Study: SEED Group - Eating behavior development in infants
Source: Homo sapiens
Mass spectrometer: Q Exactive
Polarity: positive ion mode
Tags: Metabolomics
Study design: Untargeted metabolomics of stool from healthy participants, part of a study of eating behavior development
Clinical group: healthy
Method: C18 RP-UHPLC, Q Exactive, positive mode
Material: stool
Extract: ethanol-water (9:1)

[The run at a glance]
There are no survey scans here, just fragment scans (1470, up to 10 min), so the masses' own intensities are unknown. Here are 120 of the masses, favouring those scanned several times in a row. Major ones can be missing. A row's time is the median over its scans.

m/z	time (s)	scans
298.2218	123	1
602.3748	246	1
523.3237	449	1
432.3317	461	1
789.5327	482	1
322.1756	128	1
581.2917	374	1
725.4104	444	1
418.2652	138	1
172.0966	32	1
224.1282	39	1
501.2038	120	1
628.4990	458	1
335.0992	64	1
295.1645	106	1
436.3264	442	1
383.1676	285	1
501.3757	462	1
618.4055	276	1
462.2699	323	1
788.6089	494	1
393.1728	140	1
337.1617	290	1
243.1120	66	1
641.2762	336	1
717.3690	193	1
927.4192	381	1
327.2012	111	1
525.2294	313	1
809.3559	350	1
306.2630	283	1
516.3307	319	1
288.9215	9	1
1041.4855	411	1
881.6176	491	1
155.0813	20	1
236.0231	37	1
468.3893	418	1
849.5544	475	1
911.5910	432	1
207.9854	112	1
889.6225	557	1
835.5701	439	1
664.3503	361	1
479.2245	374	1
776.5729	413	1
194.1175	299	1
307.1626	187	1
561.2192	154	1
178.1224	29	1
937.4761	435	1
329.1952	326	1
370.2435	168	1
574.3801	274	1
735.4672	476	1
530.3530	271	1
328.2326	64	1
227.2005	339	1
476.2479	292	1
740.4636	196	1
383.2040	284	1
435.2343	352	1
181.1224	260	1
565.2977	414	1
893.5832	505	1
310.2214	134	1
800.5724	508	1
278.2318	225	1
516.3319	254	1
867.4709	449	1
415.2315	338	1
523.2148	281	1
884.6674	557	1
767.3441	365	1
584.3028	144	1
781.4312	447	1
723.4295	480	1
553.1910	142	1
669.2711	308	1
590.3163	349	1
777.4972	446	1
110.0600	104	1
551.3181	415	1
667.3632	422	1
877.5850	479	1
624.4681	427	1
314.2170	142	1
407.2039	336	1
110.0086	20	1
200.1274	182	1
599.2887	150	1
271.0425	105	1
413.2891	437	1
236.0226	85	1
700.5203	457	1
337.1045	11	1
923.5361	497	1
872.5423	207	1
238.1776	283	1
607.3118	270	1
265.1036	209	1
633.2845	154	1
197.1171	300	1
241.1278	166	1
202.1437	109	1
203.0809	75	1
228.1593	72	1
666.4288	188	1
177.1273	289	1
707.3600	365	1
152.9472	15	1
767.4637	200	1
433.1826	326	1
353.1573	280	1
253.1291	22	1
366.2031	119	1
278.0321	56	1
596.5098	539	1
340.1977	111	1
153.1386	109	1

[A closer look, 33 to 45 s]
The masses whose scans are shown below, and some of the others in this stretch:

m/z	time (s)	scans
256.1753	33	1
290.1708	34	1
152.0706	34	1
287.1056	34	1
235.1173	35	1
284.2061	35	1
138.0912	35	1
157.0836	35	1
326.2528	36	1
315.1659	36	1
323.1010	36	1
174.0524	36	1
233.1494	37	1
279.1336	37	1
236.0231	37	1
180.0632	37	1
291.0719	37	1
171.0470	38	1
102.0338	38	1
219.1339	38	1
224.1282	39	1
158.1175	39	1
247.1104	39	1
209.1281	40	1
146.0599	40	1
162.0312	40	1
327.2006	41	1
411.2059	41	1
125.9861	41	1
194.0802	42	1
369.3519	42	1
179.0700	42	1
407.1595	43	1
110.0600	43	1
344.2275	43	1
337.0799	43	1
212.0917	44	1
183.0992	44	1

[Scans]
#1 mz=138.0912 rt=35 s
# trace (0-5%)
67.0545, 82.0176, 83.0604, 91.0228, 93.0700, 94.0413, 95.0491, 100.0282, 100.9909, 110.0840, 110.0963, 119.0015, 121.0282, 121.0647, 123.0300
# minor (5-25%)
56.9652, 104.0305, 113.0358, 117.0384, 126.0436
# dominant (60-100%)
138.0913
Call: The ion is C8H12NO+. This scan alone may not settle the call.

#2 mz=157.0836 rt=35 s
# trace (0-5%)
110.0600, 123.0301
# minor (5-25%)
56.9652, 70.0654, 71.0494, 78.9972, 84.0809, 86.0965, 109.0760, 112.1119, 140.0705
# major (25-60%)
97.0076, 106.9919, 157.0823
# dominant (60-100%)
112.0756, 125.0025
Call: Low-mass fragments fit 109.0760 C6H9N2+, 84.0809 C5H10N+. Often a marker: 84.0809 (lysine or pipecolate immonium); isomers are possible.

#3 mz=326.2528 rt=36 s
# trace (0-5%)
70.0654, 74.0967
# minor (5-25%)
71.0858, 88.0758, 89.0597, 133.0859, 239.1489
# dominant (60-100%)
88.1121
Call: Low-mass fragments fit 89.0597 C4H9O2+, 88.1121 C5H14N+, 88.0758 C4H10NO+, 71.0858 C5H11+. Often a marker: 89.0597 (polyethylene glycol unit); isomers are possible.

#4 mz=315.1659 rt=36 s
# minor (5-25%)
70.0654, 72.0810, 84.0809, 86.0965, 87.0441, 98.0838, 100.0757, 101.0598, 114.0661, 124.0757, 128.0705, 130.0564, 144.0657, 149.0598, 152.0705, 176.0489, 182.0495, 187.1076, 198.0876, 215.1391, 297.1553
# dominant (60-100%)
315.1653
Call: Tentative composition C13H23N4O5+. The call may need more than this one scan.
Peak formulas, by exact mass: 70.0654 = C4H8N+; 72.0810 = C4H10N+; 84.0809 = C5H10N+; 86.0965 = C5H12N+; 87.0441 = C4H7O2+; 100.0757 = C5H10NO+; 101.0598 = C5H9O2+; 114.0661 = C4H8N3O+; 124.0757 = C7H10NO+; 128.0705 = C6H10NO2+; 144.0657 = C6H10NO3+; 149.0598 = C9H9O2+; 152.0705 = C8H10NO2+; 187.1076 = C8H15N2O3+; 198.0876 = C8H12N3O3+; 215.1391 = C10H19N2O3+; 297.1553 = C13H21N4O4+ loss of H2O; 315.1653 = C13H23N4O5+ (precursor)

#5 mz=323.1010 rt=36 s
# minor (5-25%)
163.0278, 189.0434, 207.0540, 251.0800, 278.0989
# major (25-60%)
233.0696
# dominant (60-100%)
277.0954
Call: Likely metal adduct ion.

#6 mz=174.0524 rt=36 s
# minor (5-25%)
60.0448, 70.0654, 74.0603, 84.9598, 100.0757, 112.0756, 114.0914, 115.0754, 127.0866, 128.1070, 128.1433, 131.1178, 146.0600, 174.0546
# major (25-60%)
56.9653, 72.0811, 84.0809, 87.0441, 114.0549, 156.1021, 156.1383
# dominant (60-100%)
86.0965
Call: The ion is C8H9NNaO2+. Another ion of the same compound would help confirm this.

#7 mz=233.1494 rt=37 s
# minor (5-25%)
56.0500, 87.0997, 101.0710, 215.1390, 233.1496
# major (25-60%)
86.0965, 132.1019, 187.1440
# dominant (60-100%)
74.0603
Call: Likely formula C10H20N2O4 ([M+H]+, ion C10H21N2O4+). Likely class: Carboxylic acids and derivatives.
Peak formulas, by exact mass: 56.0500 = C3H6N+; 74.0603 = C3H8NO+; 86.0965 = C5H12N+; 101.0710 = C4H9N2O+; 132.1019 = C6H14NO2+; 187.1440 = C9H19N2O2+ loss of CH2O2; 215.1390 = C10H19N2O3+ loss of H2O; 233.1496 = C10H21N2O4+ (precursor)

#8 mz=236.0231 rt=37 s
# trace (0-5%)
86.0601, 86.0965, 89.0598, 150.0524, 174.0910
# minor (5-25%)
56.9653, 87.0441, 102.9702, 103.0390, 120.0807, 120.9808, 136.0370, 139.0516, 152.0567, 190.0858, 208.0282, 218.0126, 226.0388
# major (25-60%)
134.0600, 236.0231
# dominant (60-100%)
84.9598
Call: Mass differences fit H2O to 218.0126, CO to 208.0282. Low-mass fragments fit 103.0390 C4H7O3+, 87.0441 C4H7O2+.

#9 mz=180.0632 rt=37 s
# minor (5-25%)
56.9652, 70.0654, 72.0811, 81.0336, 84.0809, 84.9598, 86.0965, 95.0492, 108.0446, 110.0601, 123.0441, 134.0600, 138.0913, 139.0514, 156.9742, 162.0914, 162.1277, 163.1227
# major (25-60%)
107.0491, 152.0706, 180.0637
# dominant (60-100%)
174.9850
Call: Tentative composition C7H11NNaO3+. Another ion of the same compound would help confirm this.

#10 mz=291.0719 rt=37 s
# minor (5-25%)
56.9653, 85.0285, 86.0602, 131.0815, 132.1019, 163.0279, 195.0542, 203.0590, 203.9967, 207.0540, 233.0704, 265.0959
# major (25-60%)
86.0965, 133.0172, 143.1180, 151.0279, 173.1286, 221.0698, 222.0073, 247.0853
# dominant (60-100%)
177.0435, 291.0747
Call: Low-mass fragments fit 86.0965 C5H12N+, 86.0602 C4H8NO+, 85.0285 C4H5O2+. Often a marker: 86.0965 (leucine or isoleucine immonium); isomers are possible.

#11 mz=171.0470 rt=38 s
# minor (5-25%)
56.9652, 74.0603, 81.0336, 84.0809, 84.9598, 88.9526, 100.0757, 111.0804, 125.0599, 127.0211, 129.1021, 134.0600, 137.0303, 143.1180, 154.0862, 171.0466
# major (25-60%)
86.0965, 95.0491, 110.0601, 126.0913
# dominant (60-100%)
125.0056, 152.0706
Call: Mass differences fit C2H6O to 125.0056. Low-mass fragments fit 125.0599 C7H9O2+, 81.0336 C5H5O+.

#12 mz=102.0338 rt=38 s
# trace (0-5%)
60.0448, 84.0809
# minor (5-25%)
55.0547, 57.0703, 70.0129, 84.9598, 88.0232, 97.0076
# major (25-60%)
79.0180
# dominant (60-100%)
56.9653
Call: Unknown.

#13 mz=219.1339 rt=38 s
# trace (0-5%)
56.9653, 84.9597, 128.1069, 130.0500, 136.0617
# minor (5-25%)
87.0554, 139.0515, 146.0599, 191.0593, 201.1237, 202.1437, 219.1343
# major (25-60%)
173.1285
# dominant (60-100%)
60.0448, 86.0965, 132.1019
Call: Serylleucine, C9H18N2O4, [M+H]+, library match (level 2). SMILES CC(C)CC(NC(=O)C(N)CO)C(=O)O The isomer Ser-Ile (CCC(C)C(NC(=O)C(N)CO)C(=O)O) fits about as well.
Peak formulas, by exact mass: 60.0448 = C2H6NO+; 86.0965 = C5H12N+; 87.0554 = C3H7N2O+; 128.1069 = C7H14NO+ loss of C2H5NO3; 132.1019 = C6H14NO2+ loss of C3H5NO2; 173.1285 = C8H17N2O2+ loss of CH2O2; 201.1237 = C9H17N2O3+ loss of H2O; 219.1343 = C9H19N2O4+ (precursor)

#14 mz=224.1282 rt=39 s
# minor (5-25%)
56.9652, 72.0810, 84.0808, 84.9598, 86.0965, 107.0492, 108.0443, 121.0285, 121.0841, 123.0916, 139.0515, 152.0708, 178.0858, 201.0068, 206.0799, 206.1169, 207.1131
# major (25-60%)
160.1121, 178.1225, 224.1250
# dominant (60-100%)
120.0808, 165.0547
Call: The ion is C12H18NO3+.
Peak formulas, by exact mass: 72.0810 = C4H10N+; 84.0808 = C5H10N+; 86.0965 = C5H12N+; 107.0492 = C7H7O+; 108.0443 = C6H6NO+; 120.0808 = C8H10N+; 121.0285 = C7H5O2+; 152.0708 = C8H10NO2+ loss of C4H8O; 160.1121 = C11H14N+ loss of CH2O2 + H2O; 165.0547 = C9H9O3+ loss of C3H9N; 178.0858 = C10H12NO2+ loss of C2H6O; 178.1225 = C11H16NO+ loss of CH2O2; 206.1169 = C12H16NO2+ loss of H2O

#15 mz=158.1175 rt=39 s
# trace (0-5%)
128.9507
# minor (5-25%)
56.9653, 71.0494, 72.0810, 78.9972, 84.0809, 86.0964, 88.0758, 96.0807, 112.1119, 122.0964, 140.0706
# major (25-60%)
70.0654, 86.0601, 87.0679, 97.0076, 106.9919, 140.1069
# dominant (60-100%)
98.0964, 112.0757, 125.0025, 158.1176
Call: Likely formula C8H15NO2 ([M+H]+, ion C8H16NO2+).
Peak formulas, by exact mass: 70.0654 = C4H8N+ loss of C4H8O2; 71.0494 = C4H7O+ loss of C4H9NO; 72.0810 = C4H10N+ loss of C4H6O2; 84.0809 = C5H10N+ loss of C3H6O2; 86.0601 = C4H8NO+ loss of C4H8O; 86.0964 = C5H12N+ loss of C3H4O2; 88.0758 = C4H10NO+ loss of C4H6O; 96.0807 = C6H10N+ loss of C2H6O2; 98.0964 = C6H12N+ loss of C2H4O2; 112.0757 = C6H10NO+ loss of C2H6O; 112.1119 = C7H14N+ loss of CH2O2; 122.0964 = C8H12N+ loss of 2 H2O; 140.1069 = C8H14NO+ loss of H2O; 158.1176 = C8H16NO2+ (precursor)

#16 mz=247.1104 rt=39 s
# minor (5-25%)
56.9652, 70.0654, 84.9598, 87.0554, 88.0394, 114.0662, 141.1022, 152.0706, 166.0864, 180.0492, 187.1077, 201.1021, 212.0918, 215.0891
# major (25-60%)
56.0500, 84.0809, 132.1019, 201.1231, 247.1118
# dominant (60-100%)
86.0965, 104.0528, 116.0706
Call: [M+H]+ of C10H18N2O3S; a weak lead is Methionylproline, CSCCC(N)C(=O)N1CCCC1C(=O)O or something close to it. Likely class: Carboxylic acids and derivatives.
Peak formulas, by exact mass: 56.0500 = C3H6N+; 70.0654 = C4H8N+; 84.0809 = C5H10N+; 86.0965 = C5H12N+; 87.0554 = C3H7N2O+; 88.0394 = C3H6NO2+; 104.0528 = C4H10NS+; 116.0706 = C5H10NO2+; 132.1019 = C6H14NO2+; 141.1022 = C7H13N2O+; 152.0706 = C8H10NO2+; 166.0864 = C9H12NO2+; 187.1077 = C8H15N2O3+ loss of C2H4S; 201.1231 = C9H17N2O3+ loss of CH2S; 247.1118 = C10H19N2O3S+ (precursor)

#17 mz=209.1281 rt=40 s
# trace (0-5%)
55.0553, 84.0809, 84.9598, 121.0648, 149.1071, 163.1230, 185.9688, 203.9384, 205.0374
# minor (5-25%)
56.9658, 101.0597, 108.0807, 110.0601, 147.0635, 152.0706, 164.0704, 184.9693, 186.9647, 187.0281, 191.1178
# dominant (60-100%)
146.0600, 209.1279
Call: The ion is C11H17N2O2+. This scan alone may not settle the call.
Peak formulas, by exact mass: 84.0809 = C5H10N+; 101.0597 = C5H9O2+; 108.0807 = C7H10N+; 110.0601 = C6H8NO+ loss of C5H9NO; 121.0648 = C8H9O+ loss of C3H8N2O; 146.0600 = C9H8NO+; 149.1071 = C9H13N2+ loss of C2H4O2; 152.0706 = C8H10NO2+ loss of C3H7N; 163.1230 = C10H15N2+ loss of CH2O2; 164.0704 = C9H10NO2+ loss of C2H7N; 191.1178 = C11H15N2O+ loss of H2O; 209.1279 = C11H17N2O2+ (precursor)

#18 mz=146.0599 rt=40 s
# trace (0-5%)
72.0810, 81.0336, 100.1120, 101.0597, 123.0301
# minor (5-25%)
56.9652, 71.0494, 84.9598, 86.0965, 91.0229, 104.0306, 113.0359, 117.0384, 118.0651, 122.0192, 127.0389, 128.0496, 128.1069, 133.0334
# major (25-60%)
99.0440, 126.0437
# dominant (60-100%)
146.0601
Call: Tentative composition C9H8NO+.

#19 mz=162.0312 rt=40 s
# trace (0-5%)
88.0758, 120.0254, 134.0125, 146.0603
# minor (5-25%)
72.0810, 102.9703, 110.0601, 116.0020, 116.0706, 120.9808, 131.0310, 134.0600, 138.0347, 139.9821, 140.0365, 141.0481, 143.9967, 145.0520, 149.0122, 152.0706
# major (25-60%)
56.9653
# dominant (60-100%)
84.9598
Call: Likely calcium adduct ion: CaC3H10N2O3+.

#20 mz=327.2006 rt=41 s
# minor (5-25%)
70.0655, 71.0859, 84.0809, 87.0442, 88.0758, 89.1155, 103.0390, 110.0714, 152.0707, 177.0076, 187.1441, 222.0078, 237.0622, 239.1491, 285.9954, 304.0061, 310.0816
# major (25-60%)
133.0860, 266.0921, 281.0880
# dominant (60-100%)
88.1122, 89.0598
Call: Low-mass fragments fit 103.0390 C4H7O3+, 89.0598 C4H9O2+, 88.1122 C5H14N+, 88.0758 C4H10NO+, 87.0442 C4H7O2+, 84.0809 C5H10N+, 71.0859 C5H11+, 70.0655 C4H8N+. Often a marker: 89.0598 (polyethylene glycol unit); isomers are possible.

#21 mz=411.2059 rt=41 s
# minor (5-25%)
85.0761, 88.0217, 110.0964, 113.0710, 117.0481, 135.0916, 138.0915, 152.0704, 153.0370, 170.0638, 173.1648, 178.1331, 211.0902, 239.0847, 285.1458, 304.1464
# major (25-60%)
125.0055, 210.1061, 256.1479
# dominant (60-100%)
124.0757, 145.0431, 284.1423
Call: Candidate ion formulas, none certain: C19H31N4O4S+ 0.20. Low-mass fragments fit 138.0915 C8H12NO+, 135.0916 C8H11N2+, 124.0757 C7H10NO+, 113.0710 C5H9N2O+, 110.0964 C7H12N+, 85.0761 C4H9N2+.

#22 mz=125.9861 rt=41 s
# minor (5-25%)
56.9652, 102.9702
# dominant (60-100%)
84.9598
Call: Likely calcium adduct ion: CaC3H4NO2+.

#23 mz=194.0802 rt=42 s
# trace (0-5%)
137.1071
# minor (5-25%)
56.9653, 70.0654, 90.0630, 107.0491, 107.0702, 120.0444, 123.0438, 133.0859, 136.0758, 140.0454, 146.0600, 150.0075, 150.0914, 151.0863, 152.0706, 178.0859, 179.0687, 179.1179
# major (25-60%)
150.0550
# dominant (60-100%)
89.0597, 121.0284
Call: Tentative composition C10H12NO3+. This scan alone may not settle the call.
Peak formulas, by exact mass: 70.0654 = C4H8N+; 89.0597 = C4H9O2+; 107.0491 = C7H7O+ loss of C3H5NO2; 120.0444 = C7H6NO+ loss of C3H6O2; 121.0284 = C7H5O2+ loss of C3H7NO; 123.0438 = C7H7O2+ loss of C3H5NO; 136.0758 = C8H10NO+ loss of C2H2O2; 146.0600 = C9H8NO+ loss of CH4O2; 150.0550 = C8H8NO2+ loss of C2H4O; 150.0914 = C9H12NO+ loss of CO2; 152.0706 = C8H10NO2+ loss of C2H2O

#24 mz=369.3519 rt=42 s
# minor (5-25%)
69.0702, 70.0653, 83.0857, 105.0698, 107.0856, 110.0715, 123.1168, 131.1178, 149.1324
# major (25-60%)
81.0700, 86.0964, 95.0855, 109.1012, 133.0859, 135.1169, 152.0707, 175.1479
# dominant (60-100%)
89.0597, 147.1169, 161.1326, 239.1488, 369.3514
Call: Low-mass fragments fit 161.1326 C12H17+, 152.0707 C8H10NO2+, 149.1324 C11H17+, 147.1169 C11H15+, 135.1169 C10H15+, 123.1168 C9H15+, 109.1012 C8H13+, 107.0856 C8H11+, 105.0698 C8H9+, 95.0855 C7H11+, 89.0597 C4H9O2+, 86.0964 C5H12N+, 83.0857 C6H11+, 81.0700 C6H9+, 70.0653 C4H8N+, 69.0702 C5H9+. Often a marker: 89.0597 (polyethylene glycol unit), 86.0964 (leucine or isoleucine immonium), 70.0653 (proline immonium); isomers are possible.

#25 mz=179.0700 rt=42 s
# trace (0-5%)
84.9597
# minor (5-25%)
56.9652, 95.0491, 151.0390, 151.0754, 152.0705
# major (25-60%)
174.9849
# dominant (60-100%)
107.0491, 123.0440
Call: The ion is C10H11O3+.
Possible structures for C10H12O4 [M+H-H2O]+ (probability): ethyl 2-hydroxy-2-(4-hydroxyphenyl)acetate, CCOC(=O)C(O)c1ccc(O)cc1 0.11; something else 0.89
Peak formulas, by exact mass: 95.0491 = C6H7O+ loss of C4H4O2; 107.0491 = C7H7O+ loss of C3H4O2; 123.0440 = C7H7O2+ loss of C3H4O; 151.0390 = C8H7O3+ loss of C2H4; 151.0754 = C9H11O2+ loss of CO

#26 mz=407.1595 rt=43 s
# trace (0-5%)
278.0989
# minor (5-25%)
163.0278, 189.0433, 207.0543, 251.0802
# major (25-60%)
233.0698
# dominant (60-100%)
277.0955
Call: Candidate ion formulas, none certain: C15H27N4O7S+ 0.14.

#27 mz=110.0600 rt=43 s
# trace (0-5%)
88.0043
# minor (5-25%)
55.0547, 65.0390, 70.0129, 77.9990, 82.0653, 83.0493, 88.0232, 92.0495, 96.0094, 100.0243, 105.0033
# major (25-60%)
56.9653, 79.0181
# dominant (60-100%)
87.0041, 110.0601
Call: Tentative composition C6H8NO+. This scan alone may not settle the call.

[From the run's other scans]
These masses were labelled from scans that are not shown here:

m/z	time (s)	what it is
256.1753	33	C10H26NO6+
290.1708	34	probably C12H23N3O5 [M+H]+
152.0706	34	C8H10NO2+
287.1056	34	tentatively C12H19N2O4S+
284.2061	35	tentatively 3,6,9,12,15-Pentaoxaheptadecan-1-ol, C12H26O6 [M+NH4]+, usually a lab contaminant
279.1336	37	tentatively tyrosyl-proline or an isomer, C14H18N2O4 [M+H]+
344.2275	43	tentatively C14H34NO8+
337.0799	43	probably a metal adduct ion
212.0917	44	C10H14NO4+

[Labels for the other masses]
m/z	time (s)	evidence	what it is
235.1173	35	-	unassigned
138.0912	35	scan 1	probably C8H12NO+
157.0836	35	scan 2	unassigned
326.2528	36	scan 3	unassigned
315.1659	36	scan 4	tentatively C13H23N4O5+
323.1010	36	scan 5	probably a metal adduct ion
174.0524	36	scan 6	probably C8H9NNaO2+
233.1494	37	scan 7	probably C10H20N2O4 [M+H]+
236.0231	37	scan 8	unassigned
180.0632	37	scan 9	tentatively C7H11NNaO3+
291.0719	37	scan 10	unassigned
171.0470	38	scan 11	unassigned
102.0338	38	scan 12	unassigned
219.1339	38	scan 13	putatively Serylleucine or an isomer, C9H18N2O4 [M+H]+
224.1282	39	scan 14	C12H18NO3+
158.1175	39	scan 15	probably C8H15NO2 [M+H]+
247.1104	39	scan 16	tentatively Methionylproline or an isomer, C10H18N2O3S [M+H]+
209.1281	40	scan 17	probably C11H17N2O2+
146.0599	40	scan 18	tentatively C9H8NO+
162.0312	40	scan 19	probably a calcium adduct ion
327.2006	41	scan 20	unassigned
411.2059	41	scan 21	unassigned
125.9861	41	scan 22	probably a calcium adduct ion
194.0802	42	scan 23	tentatively C10H12NO3+
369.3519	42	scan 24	unassigned
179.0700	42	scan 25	C10H11O3+
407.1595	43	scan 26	unassigned
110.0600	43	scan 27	tentatively C6H8NO+
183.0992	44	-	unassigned